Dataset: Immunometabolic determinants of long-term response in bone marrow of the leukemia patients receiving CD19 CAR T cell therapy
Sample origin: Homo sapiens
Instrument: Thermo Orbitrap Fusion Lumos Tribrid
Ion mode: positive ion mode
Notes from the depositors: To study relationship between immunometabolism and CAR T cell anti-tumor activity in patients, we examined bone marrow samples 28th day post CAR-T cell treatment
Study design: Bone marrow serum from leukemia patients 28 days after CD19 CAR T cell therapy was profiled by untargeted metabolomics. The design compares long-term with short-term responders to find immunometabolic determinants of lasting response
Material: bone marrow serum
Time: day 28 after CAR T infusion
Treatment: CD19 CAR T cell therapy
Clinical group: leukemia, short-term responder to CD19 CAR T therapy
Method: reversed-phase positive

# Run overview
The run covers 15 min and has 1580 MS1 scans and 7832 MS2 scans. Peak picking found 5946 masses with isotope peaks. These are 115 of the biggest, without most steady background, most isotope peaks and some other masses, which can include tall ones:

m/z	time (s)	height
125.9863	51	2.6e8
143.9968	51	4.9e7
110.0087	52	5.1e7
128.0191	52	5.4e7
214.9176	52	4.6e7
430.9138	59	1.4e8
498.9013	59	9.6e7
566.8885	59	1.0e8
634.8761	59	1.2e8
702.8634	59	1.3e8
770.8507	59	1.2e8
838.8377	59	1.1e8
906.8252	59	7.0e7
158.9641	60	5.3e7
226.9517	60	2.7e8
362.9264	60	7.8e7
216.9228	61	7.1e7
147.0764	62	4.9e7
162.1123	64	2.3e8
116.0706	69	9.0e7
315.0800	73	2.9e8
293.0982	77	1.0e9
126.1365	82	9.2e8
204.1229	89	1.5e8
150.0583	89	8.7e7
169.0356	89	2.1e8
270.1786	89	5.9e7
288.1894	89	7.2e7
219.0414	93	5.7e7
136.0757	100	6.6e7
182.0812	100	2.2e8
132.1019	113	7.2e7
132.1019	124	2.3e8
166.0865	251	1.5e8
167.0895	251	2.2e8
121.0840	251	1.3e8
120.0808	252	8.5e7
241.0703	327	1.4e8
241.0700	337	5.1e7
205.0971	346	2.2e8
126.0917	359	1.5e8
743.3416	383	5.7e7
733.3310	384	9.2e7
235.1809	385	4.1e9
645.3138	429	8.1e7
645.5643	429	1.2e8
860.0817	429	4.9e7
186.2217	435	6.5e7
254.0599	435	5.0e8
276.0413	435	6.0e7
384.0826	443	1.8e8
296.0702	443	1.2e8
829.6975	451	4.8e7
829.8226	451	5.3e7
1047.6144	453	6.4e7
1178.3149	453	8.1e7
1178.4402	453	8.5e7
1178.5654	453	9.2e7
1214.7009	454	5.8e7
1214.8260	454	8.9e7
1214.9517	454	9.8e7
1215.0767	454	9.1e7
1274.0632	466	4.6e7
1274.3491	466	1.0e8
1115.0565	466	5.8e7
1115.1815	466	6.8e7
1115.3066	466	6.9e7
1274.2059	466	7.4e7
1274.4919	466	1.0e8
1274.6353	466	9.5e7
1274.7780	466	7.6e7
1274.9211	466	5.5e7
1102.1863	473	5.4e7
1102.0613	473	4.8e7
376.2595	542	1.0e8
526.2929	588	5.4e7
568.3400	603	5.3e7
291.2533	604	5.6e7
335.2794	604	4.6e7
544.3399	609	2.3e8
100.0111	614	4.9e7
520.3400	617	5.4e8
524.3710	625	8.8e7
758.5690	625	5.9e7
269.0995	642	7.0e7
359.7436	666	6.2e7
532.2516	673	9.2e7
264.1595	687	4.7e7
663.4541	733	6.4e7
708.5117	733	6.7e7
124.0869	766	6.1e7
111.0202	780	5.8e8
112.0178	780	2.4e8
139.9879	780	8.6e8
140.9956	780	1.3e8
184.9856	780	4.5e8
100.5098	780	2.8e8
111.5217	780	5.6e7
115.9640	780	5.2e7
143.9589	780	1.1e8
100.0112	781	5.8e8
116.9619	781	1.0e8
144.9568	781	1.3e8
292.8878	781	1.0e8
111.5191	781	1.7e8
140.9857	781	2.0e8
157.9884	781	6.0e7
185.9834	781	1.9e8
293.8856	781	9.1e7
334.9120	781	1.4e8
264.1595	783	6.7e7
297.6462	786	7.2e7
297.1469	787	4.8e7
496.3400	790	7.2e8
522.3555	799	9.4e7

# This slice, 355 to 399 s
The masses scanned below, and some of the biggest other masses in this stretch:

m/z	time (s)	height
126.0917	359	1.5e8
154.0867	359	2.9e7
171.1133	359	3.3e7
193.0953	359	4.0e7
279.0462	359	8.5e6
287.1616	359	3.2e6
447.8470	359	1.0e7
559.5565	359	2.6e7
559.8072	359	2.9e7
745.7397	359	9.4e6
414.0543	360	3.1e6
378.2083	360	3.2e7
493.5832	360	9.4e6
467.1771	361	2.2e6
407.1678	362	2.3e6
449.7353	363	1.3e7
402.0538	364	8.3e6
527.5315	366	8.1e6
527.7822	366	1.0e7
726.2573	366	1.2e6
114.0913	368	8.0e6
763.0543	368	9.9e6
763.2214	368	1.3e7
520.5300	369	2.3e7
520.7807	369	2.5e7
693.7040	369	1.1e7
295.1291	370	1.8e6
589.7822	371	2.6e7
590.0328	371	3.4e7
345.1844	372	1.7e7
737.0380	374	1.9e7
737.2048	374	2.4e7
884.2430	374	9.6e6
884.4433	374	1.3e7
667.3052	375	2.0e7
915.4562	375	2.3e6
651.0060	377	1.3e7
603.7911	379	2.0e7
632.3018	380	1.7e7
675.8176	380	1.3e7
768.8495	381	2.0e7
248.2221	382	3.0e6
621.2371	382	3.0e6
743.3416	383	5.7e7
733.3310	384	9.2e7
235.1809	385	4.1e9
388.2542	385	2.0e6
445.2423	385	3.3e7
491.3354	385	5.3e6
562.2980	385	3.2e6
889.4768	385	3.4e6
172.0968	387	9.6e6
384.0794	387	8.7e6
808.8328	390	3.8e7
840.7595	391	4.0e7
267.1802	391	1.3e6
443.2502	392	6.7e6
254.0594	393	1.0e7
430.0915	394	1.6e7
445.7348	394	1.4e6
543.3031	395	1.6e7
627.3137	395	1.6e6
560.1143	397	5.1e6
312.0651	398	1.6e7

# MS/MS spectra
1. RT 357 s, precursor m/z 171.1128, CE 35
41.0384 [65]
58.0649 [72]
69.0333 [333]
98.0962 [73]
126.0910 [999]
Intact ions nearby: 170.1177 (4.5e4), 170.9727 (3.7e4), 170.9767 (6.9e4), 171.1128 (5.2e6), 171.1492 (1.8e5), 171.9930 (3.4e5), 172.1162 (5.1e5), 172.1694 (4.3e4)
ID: Neutral formula C8H14N2O2 ([M+H]+); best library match Levetiracetam, SMILES CCC(C(N)=O)N1CCCC1=O. Stereochemistry is not determined. Compound class: Organic acids and derivatives > Carboxylic acids and derivatives.
Peak formulas, by exact mass:
m/z 41.0384 C3H5+
m/z 58.0649 C3H8N+
m/z 69.0333 C4H5O+
m/z 98.0962 C6H12N+ (loss of C2H3NO2)
m/z 126.0910 C7H12NO+ (loss of CH3NO)

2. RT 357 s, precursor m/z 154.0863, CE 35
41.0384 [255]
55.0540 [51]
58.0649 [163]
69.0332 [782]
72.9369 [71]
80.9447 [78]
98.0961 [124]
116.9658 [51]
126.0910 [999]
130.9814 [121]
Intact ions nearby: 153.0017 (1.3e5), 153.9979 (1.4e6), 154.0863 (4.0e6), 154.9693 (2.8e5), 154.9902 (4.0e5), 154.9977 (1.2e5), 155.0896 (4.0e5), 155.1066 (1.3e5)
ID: Elutes with scan 1, and the two masses fit one molecule, C8H14N2O2, as [M+H]+ there and [M+H-NH3]+ here. The ion is then C8H12NO2+.
Peak formulas, by exact mass:
m/z 41.0384 C3H5+
m/z 55.0540 C4H7+ (loss of C4H5NO2)
m/z 58.0649 C3H8N+ (loss of C5H4O2)
m/z 69.0332 C4H5O+ (loss of C4H7NO)
m/z 98.0961 C6H12N+ (loss of C2O2)
m/z 126.0910 C7H12NO+ (loss of CO)

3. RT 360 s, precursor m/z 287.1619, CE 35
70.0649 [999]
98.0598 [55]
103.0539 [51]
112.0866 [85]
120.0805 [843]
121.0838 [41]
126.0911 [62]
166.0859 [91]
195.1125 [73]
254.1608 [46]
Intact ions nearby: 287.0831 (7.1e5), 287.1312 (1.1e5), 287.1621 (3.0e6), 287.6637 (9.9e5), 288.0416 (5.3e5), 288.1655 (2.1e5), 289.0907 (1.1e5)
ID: Small ions: 126.0911 C7H12NO+, 120.0805 C8H10N+, 112.0866 C5H10N3+, 103.0539 C8H7+, 98.0598 C5H8NO+, 70.0649 C4H8N+. Possible markers: 120.0805 (phenylalanine immonium), 70.0649 (proline immonium). No confident formula. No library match.

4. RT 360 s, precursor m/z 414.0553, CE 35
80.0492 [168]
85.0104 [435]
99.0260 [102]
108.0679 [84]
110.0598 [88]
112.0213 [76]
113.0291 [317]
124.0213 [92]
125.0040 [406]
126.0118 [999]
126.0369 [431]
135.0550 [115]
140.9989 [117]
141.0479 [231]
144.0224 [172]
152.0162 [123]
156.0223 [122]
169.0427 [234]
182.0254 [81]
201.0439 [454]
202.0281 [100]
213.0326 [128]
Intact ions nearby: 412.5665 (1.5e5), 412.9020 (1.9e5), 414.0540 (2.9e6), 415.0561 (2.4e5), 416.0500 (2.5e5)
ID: Best ion formula, uncertain: C14H16N5O6S2+. (p = 0.69).
Peak formulas, by exact mass:
m/z 80.0492 C5H6N+
m/z 85.0104 C4H5S+
m/z 99.0260 C5H7S+
m/z 110.0598 C6H8NO+
m/z 112.0213 C5H6NS+
m/z 124.0213 C6H6NS+
m/z 125.0040 C4H3N3S+•
m/z 126.0118 C4H4N3S+
m/z 126.0369 C6H8NS+
m/z 135.0550 C7H7N2O+
m/z 140.9989 C4H3N3OS+•
m/z 141.0479 C6H9N2S+
m/z 144.0224 C4H6N3OS+
m/z 152.0162 C7H6NOS+
m/z 156.0223 C5H6N3OS+
m/z 169.0427 C7H9N2OS+
m/z 213.0326 C8H9N2O3S+

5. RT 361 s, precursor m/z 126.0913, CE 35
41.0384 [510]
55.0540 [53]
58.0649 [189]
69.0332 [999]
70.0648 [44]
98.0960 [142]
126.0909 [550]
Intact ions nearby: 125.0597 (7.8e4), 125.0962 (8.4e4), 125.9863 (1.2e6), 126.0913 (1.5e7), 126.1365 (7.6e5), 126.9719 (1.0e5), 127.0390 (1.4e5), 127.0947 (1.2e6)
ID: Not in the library, but it fragments like N-Vinyl-2-pyrrolidone (C=CN1CCCC1=O) offset by +14.0157 = +CH2. Ion C7H12NO+, neutral C7H11NO. Most simply one more CH2 (methylated form or homolog), position undetermined.
Peak formulas, by exact mass:
m/z 41.0384 C3H5+ (loss of C4H7NO)
m/z 55.0540 C4H7+ (loss of C3H5NO)
m/z 58.0649 C3H8N+ (loss of C4H4O)
m/z 69.0332 C4H5O+ (loss of C3H7N)
m/z 70.0648 C4H8N+ (loss of C3H4O)
m/z 98.0960 C6H12N+ (loss of CO)
m/z 126.0909 precursor

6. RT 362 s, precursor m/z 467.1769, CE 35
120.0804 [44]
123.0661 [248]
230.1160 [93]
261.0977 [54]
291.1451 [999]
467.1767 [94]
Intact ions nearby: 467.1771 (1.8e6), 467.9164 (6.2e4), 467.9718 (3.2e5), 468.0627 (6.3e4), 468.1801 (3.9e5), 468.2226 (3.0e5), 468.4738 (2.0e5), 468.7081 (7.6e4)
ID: Likely formula C20H26N4O9 ([M+H]+, ion C20H27N4O9+). (p = 0.94). Likely class: Organooxygen compounds.
Peak formulas, by exact mass:
m/z 120.0804 C8H10N+
m/z 123.0661 C5H7N4+
m/z 230.1160 C14H16NO2+
m/z 261.0977 C12H13N4O3+
m/z 291.1451 C14H19N4O3+
m/z 467.1767 precursor

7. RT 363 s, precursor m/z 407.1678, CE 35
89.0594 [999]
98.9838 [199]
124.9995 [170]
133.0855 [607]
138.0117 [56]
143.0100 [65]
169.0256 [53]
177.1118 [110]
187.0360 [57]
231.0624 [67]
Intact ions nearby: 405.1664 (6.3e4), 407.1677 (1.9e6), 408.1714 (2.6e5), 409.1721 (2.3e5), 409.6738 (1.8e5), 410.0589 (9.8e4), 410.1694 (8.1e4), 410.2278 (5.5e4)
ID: Likely formula C14H31O11P ([M+H]+, ion C14H32O11P+). (p = 0.96). Likely class: Organic phosphoric acids and derivatives.
Peak formulas, by exact mass:
m/z 89.0594 C4H9O2+
m/z 98.9838 H4O4P+
m/z 124.9995 C2H6O4P+
m/z 133.0855 C6H13O3+
m/z 143.0100 C2H8O5P+
m/z 169.0256 C4H10O5P+
m/z 177.1118 C8H17O4+
m/z 187.0360 C4H12O6P+
m/z 231.0624 C6H16O7P+
Structure candidates for C14H31O11P [M+H]+, most likely first:
O=P(O)(O)OCCOCCOCCOCCOCCOCCOCCO (in silico) (20%)
not listed (80%)

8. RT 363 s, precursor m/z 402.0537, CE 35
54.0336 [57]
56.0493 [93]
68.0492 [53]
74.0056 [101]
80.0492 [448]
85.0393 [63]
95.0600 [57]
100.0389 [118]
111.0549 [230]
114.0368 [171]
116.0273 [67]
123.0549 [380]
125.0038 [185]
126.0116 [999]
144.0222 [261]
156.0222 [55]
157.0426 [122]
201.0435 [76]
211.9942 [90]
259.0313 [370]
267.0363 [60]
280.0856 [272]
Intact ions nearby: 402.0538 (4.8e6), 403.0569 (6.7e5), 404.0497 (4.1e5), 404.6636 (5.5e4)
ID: Likely formula C13H15N5O6S2 ([M+H]+, ion C13H16N5O6S2+). (p = 0.98). Likely class: Lactams.
Peak formulas, by exact mass:
m/z 54.0336 C3H4N+
m/z 56.0493 C3H6N+
m/z 68.0492 C4H6N+
m/z 74.0056 C2H4NS+
m/z 80.0492 C5H6N+
m/z 85.0393 C3H5N2O+
m/z 95.0600 C5H7N2+
m/z 100.0389 C4H6NO2+
m/z 111.0549 C5H7N2O+
m/z 114.0368 C5H8NS+
m/z 116.0273 C3H6N3S+
m/z 123.0549 C6H7N2O+
m/z 125.0038 C4H3N3S+•
m/z 126.0116 C4H4N3S+
m/z 144.0222 C4H6N3OS+
m/z 156.0222 C5H6N3OS+
m/z 157.0426 C6H9N2OS+
m/z 201.0435 C6H9N4O2S+
m/z 211.9942 C7H6N3OS2+
m/z 259.0313 C8H11N4O2S2+
m/z 267.0363 C10H11N4OS2+
m/z 280.0856 C11H14N5O2S+
Structure candidates for C13H15N5O6S2 [M+H]+, most likely first:
CON=C(C(=O)NC(C(=O)O)C1NC(C(=O)O)=CCS1)c1csc(N)n1 (46%)
not listed (54%)

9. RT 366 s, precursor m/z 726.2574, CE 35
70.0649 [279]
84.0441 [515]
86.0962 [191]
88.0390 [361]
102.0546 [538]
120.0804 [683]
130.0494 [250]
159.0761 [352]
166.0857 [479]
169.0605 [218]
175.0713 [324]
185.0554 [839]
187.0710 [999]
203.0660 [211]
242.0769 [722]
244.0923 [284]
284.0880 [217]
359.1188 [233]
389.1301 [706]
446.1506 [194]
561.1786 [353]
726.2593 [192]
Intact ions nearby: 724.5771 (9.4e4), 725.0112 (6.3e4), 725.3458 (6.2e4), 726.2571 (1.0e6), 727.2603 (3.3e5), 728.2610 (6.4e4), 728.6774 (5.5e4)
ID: Likely formula C29H39N7O15 ([M+H]+, ion C29H40N7O15+). (p = 0.94).
Peak formulas, by exact mass:
m/z 70.0649 C4H8N+
m/z 84.0441 C4H6NO+
m/z 86.0962 C5H12N+
m/z 88.0390 C3H6NO2+
m/z 102.0546 C4H8NO2+
m/z 120.0804 C8H10N+
m/z 130.0494 C5H8NO3+
m/z 159.0761 C6H11N2O3+
m/z 166.0857 C9H12NO2+
m/z 169.0605 C7H9N2O3+
m/z 185.0554 C7H9N2O4+
m/z 187.0710 C7H11N2O4+
m/z 244.0923 C9H14N3O5+
m/z 284.0880 C12H10N7O2+
m/z 359.1188 C13H19N4O8+
m/z 446.1506 C16H24N5O10+
m/z 561.1786 C24H33O15+
m/z 726.2593 precursor

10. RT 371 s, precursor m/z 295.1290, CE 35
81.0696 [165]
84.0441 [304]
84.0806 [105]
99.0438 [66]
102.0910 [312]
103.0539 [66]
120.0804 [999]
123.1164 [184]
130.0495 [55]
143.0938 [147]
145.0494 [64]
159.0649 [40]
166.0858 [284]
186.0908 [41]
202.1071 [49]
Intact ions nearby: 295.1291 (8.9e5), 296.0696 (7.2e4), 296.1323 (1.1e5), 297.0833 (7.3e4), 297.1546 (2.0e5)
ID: C14H18N2O5, seen as [M+H]+; assigned to Glutamylphenylalanine, NC(CCC(=O)NC(Cc1ccccc1)C(=O)O)C(=O)O. (p = 1.00).
Peak formulas, by exact mass:
m/z 81.0696 C6H9+
m/z 84.0441 C4H6NO+
m/z 84.0806 C5H10N+
m/z 99.0438 C5H7O2+
m/z 102.0910 C5H12NO+
m/z 103.0539 C8H7+
m/z 120.0804 C8H10N+ phenylalanine immonium
m/z 123.1164 C9H15+
m/z 130.0495 C5H8NO3+ (piece *C(=O)CCC(N)C(=O)O)
m/z 145.0494 C6H9O4+
m/z 159.0649 C7H11O4+
m/z 166.0858 C9H12NO2+ (piece *NC(Cc1ccccc1)C(=O)O)
m/z 186.0908 C12H12NO+
m/z 202.1071 C9H16NO4+ (loss of C5H3NO)
Structure candidates for C14H18N2O5 [M+H]+, most likely first:
Glutamylphenylalanine, NC(CCC(=O)NC(Cc1ccccc1)C(=O)O)C(=O)O (100%)
not listed (0%)

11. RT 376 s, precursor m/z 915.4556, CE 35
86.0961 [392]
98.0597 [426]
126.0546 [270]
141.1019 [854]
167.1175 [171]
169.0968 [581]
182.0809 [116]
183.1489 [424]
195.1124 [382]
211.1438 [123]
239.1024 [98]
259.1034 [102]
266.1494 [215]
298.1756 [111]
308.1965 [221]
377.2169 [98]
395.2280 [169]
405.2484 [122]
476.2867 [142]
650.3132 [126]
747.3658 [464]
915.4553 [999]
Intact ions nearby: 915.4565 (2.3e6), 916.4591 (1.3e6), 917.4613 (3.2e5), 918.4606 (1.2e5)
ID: Small ions: 169.0968 C8H13N2O2+, 167.1175 C9H15N2O+, 141.1019 C7H13N2O+, 126.0546 C6H8NO2+, 98.0597 C5H8NO+, 86.0961 C5H12N+. Possible markers: 86.0961 (leucine or isoleucine immonium). No confident formula. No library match.

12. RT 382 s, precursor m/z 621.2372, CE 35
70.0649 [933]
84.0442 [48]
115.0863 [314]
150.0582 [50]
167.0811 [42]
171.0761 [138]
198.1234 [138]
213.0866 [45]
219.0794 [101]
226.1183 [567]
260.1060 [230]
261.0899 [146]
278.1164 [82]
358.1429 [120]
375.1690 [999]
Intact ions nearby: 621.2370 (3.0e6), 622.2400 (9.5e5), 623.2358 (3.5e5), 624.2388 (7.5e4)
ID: Best ion formula, uncertain: C24H41N6O9S2+. (p = 0.61).
Peak formulas, by exact mass:
m/z 70.0649 C4H8N+
m/z 84.0442 C4H6NO+
m/z 115.0863 C5H11N2O+
m/z 150.0582 C5H12NO2S+
m/z 167.0811 C8H11N2O2+
m/z 171.0761 C7H11N2O3+
m/z 198.1234 C9H16N3O2+
m/z 213.0866 C9H13N2O4+
m/z 226.1183 C10H16N3O3+
Structure candidates for C24H40N6O9S2 [M+H]+, most likely first:
CSCCC(NC(=O)C1CCCN1C(=O)C(CCSC)NC(=O)C(N)CC(=O)O)C(=O)NC(CCC(N)=O)C(=O)O (in silico) (12%)
not listed (88%)

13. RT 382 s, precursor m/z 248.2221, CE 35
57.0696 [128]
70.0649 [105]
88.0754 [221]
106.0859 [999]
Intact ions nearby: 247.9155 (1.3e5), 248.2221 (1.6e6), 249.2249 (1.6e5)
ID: Ion formula C13H30NO3+; adduct and structure open. (p = 0.99).
Peak formulas, by exact mass:
m/z 57.0696 C4H9+
m/z 70.0649 C4H8N+
m/z 88.0754 C4H10NO+
m/z 106.0859 C4H12NO2+

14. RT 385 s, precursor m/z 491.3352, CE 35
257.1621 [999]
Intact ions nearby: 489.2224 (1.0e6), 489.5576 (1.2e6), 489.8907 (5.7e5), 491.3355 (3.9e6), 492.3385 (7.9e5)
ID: Likely formula C14H22N2O ([2M+Na]+, ion C28H44N4NaO2+). This ion alone may not settle the call. (p = 0.92).
Peak formulas, by exact mass:
m/z 257.1621 C14H22N2NaO+

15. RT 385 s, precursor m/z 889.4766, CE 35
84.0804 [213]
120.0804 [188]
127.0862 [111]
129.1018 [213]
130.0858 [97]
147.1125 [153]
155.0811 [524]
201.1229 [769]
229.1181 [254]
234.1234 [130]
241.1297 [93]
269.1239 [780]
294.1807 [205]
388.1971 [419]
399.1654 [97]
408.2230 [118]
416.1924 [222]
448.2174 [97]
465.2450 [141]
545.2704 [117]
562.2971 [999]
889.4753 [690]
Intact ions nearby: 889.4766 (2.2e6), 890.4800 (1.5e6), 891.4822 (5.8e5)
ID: Small ions: 155.0811 C7H11N2O2+, 147.1125 C6H15N2O2+, 130.0858 C6H12NO2+, 129.1018 C6H13N2O+, 127.0862 C6H11N2O+, 120.0804 C8H10N+, 84.0804 C5H10N+. Possible markers: 120.0804 (phenylalanine immonium), 84.0804 (lysine or pipecolate immonium). No confident formula. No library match.

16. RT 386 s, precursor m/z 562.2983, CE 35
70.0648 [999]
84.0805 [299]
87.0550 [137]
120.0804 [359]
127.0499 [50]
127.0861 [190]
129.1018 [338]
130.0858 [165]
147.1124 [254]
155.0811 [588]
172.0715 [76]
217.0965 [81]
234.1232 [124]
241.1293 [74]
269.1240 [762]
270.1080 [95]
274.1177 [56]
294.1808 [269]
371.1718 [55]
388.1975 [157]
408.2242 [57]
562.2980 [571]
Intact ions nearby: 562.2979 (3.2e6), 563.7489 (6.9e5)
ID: Likely formula C26H39N7O7 ([M+H]+, ion C26H40N7O7+). (p = 1.00). Likely class: Polypeptides.
Peak formulas, by exact mass:
m/z 70.0648 C4H8N+
m/z 84.0805 C5H10N+
m/z 87.0550 C3H7N2O+
m/z 120.0804 C8H10N+
m/z 127.0499 C5H7N2O2+
m/z 127.0861 C6H11N2O+
m/z 129.1018 C6H13N2O+
m/z 130.0858 C6H12NO2+
m/z 147.1124 C6H15N2O2+
m/z 155.0811 C7H11N2O2+
m/z 172.0715 C6H10N3O3+
m/z 217.0965 C12H13N2O2+
m/z 234.1232 C12H16N3O2+
m/z 241.1293 C10H17N4O3+
m/z 269.1240 C11H17N4O4+
m/z 274.1177 C14H16N3O3+
m/z 294.1808 C15H24N3O3+
m/z 388.1975 C19H26N5O4+
m/z 562.2980 precursor
Structure candidates for C26H39N7O7 [M+H]+, most likely first:
NCCCCC(NC(=O)C(Cc1ccccc1)NC(=O)C(CC(N)=O)NC(=O)CNC(=O)C1CCCN1)C(=O)O (in silico) (22%)
not listed (78%)

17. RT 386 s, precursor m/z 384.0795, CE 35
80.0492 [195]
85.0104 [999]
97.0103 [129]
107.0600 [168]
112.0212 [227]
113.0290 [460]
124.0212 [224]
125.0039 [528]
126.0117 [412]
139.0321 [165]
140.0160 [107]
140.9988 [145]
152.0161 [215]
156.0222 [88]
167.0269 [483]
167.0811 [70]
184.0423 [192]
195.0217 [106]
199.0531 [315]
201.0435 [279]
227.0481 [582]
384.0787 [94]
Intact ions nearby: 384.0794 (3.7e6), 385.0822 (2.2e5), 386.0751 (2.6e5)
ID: Likely formula C14H17N5O4S2 ([M+H]+, ion C14H18N5O4S2+). (p = 0.88).
Peak formulas, by exact mass:
m/z 80.0492 C5H6N+
m/z 85.0104 C4H5S+
m/z 97.0103 C5H5S+
m/z 107.0600 C6H7N2+
m/z 112.0212 C5H6NS+
m/z 124.0212 C6H6NS+
m/z 125.0039 C4H3N3S+•
m/z 126.0117 C4H4N3S+
m/z 139.0321 C6H7N2S+
m/z 140.0160 C6H6NOS+
m/z 140.9988 C4H3N3OS+•
m/z 152.0161 C7H6NOS+
m/z 156.0222 C5H6N3OS+
m/z 167.0269 C7H7N2OS+
m/z 167.0811 C8H11N2O2+
m/z 184.0423 C8H10NO2S+
m/z 195.0217 C8H7N2O2S+
m/z 199.0531 C8H11N2O2S+
m/z 227.0481 C9H11N2O3S+
m/z 384.0787 precursor
Structure candidates for C14H17N5O4S2 [M+H]+, most likely first:
COCC1=CSC2C(NC(=O)C(=NOC)c3csc(N)n3)C(=O)N2C1 (in silico) (11%)
not listed (89%)

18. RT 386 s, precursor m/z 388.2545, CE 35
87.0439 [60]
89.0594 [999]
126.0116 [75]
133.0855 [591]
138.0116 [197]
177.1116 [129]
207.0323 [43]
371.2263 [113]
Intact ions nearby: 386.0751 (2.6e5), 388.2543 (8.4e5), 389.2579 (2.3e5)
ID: [M+NH4]+ of C16H34O9: Octaethylene glycol, OCCOCCOCCOCCOCCOCCOCCOCCO, or an isomer much like it. (p = 0.91).
Peak formulas, by exact mass:
m/z 87.0439 C4H7O2+
m/z 89.0594 C4H9O2+
m/z 133.0855 C6H13O3+
m/z 177.1116 C8H17O4+
m/z 371.2263 C16H35O9+ (loss of NH3)
Structure candidates for C16H34O9 [M+NH4]+, most likely first:
Octaethylene glycol, OCCOCCOCCOCCOCCOCCOCCOCCO (44%)
not listed (56%)

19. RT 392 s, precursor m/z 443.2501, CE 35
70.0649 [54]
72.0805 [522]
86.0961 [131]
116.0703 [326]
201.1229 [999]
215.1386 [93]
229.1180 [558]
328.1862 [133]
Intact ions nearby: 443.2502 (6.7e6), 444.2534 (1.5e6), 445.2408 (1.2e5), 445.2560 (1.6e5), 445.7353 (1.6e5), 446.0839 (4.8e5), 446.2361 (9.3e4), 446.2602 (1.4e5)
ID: Likely formula C20H34N4O7 ([M+H]+, ion C20H35N4O7+). (p = 1.00).
Peak formulas, by exact mass:
m/z 70.0649 C4H8N+
m/z 72.0805 C4H10N+
m/z 86.0961 C5H12N+
m/z 116.0703 C5H10NO2+
m/z 201.1229 C9H17N2O3+
m/z 215.1386 C10H19N2O3+
m/z 229.1180 C10H17N2O4+
m/z 328.1862 C15H26N3O5+

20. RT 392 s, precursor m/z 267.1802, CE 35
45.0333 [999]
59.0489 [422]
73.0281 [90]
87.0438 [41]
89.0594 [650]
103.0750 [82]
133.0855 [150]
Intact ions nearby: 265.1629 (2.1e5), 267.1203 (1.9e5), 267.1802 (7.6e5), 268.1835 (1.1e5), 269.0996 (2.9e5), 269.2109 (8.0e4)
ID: Likely formula C12H26O6 ([M+H]+, ion C12H27O6+). (p = 0.98). Likely class: Organooxygen compounds.
Peak formulas, by exact mass:
m/z 45.0333 C2H5O+
m/z 59.0489 C3H7O+
m/z 73.0281 C3H5O2+
m/z 87.0438 C4H7O2+
m/z 89.0594 C4H9O2+
m/z 103.0750 C5H11O2+
m/z 133.0855 C6H13O3+

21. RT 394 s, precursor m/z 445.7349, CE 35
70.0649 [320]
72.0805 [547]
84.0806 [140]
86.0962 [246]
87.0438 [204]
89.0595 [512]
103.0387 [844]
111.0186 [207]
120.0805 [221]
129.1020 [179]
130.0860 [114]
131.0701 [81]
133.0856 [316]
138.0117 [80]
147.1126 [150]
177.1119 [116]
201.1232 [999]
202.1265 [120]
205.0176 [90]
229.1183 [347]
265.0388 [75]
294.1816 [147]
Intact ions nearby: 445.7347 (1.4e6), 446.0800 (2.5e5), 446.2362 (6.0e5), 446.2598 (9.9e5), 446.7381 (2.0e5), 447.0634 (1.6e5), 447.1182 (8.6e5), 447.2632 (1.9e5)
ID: Small ions: 147.1126 C6H15N2O2+, 133.0856 C6H13O3+, 131.0701 C6H11O3+, 130.0860 C6H12NO2+, 129.1020 C6H13N2O+, 120.0805 C8H10N+, 111.0186 C4H3N2O2+, 103.0387 C4H7O3+, 89.0595 C4H9O2+, 87.0438 C4H7O2+, 86.0962 C5H12N+, 84.0806 C5H10N+, 72.0805 C4H10N+, 70.0649 C4H8N+. Possible markers: 133.0856 (polyethylene glycol unit), 120.0805 (phenylalanine immonium), 89.0595 (polyethylene glycol unit). No confident formula. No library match. The spectrum may be mixed.

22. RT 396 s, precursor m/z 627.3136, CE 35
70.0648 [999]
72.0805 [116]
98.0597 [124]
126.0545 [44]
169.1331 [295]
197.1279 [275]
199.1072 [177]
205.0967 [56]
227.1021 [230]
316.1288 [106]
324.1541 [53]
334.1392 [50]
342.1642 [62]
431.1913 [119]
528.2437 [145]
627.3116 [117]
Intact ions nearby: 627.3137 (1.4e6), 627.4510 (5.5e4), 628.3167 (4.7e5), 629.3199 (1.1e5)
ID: Likely formula C31H42N6O8 ([M+H]+, ion C31H43N6O8+). (p = 0.99).
Peak formulas, by exact mass:
m/z 70.0648 C4H8N+
m/z 72.0805 C4H10N+
m/z 98.0597 C5H8NO+
m/z 126.0545 C6H8NO2+
m/z 169.1331 C9H17N2O+
m/z 197.1279 C10H17N2O2+
m/z 199.1072 C9H15N2O3+
m/z 205.0967 C11H13N2O2+
m/z 227.1021 C10H15N2O4+
m/z 316.1288 C16H18N3O4+
m/z 324.1541 C15H22N3O5+
m/z 334.1392 C16H20N3O5+
m/z 342.1642 C15H24N3O6+
m/z 431.1913 C21H27N4O6+
m/z 528.2437 C26H34N5O7+ (loss of C5H9NO)
m/z 627.3116 precursor
Structure candidates for C31H42N6O8 [M+H]+, most likely first:
CC(C)C(N)C(=O)N1CCCC1C(=O)N1CCCC1C(=O)NC(CCC(=O)O)C(=O)NC(Cc1c[nH]c2ccccc12)C(=O)O (in silico) (21%)
not listed (79%)

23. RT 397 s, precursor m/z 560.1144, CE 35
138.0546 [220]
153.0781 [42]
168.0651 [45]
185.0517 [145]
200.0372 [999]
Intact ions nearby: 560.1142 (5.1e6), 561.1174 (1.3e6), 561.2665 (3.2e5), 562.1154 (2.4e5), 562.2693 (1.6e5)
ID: Best ion formula, uncertain: C22H24F2N3O10S+. (p = 0.75).
Peak formulas, by exact mass:
m/z 138.0546 C7H8NO2+
m/z 185.0517 C8H7F2N2O+

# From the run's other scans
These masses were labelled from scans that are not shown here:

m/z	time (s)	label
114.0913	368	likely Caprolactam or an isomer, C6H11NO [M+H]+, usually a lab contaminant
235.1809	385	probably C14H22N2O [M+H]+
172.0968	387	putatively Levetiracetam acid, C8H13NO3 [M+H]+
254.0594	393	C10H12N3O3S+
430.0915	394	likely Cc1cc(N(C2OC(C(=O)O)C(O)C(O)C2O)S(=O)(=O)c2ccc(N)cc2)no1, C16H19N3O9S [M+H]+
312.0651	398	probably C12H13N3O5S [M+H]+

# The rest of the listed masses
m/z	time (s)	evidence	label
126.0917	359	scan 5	C7H12NO+
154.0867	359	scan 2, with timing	probably [M+H-NH3]+ of the molecule that gives 171.1133 (putatively Levetiracetam)
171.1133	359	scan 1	putatively Levetiracetam, C8H14N2O2 [M+H]+
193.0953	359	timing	probably [M+Na]+ of the molecule that gives 171.1133 (putatively Levetiracetam)
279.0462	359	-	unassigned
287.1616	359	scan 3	unassigned
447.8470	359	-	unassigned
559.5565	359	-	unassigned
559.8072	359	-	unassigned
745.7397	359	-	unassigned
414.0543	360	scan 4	tentatively C14H16N5O6S2+
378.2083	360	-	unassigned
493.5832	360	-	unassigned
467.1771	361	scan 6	probably C20H26N4O9 [M+H]+
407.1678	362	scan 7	probably C14H31O11P [M+H]+
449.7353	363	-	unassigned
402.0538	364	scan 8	probably C13H15N5O6S2 [M+H]+
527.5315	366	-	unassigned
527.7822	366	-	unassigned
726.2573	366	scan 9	probably C29H39N7O15 [M+H]+
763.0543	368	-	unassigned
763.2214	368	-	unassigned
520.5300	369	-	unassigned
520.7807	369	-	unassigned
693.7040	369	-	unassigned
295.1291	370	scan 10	Glutamylphenylalanine, C14H18N2O5 [M+H]+
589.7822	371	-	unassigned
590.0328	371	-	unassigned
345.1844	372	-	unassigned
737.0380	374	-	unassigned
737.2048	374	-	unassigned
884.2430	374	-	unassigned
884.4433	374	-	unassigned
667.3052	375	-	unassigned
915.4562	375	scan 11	unassigned
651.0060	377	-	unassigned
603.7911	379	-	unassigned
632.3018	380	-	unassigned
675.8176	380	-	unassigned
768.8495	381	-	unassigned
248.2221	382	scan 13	C13H30NO3+
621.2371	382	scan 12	tentatively C24H41N6O9S2+
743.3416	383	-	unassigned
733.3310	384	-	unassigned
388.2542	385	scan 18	Octaethylene glycol or an isomer, C16H34O9 [M+NH4]+, usually a lab contaminant
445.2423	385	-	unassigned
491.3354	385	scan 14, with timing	probably [2M+Na]+ of the molecule that gives 235.1809 (C14H22N2O)
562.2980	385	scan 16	probably C26H39N7O7 [M+H]+
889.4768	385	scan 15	unassigned
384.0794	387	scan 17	probably C14H17N5O4S2 [M+H]+
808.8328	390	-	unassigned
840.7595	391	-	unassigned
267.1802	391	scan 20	probably C12H26O6 [M+H]+
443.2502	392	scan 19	probably C20H34N4O7 [M+H]+
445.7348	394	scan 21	unassigned
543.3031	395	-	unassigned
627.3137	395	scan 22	probably C31H42N6O8 [M+H]+
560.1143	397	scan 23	tentatively C22H24F2N3O10S+

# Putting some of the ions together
- At 359 s, 3 masses probably come from one molecule, putatively Levetiracetam (C8H14N2O2): 171.1133 [M+H]+, 193.0953 [M+Na]+ and 154.0867 [M+H-NH3]+.
- At 385 s, 2 masses probably come from one molecule, C14H22N2O: 235.1809 [M+H]+ and 491.3354 [2M+Na]+.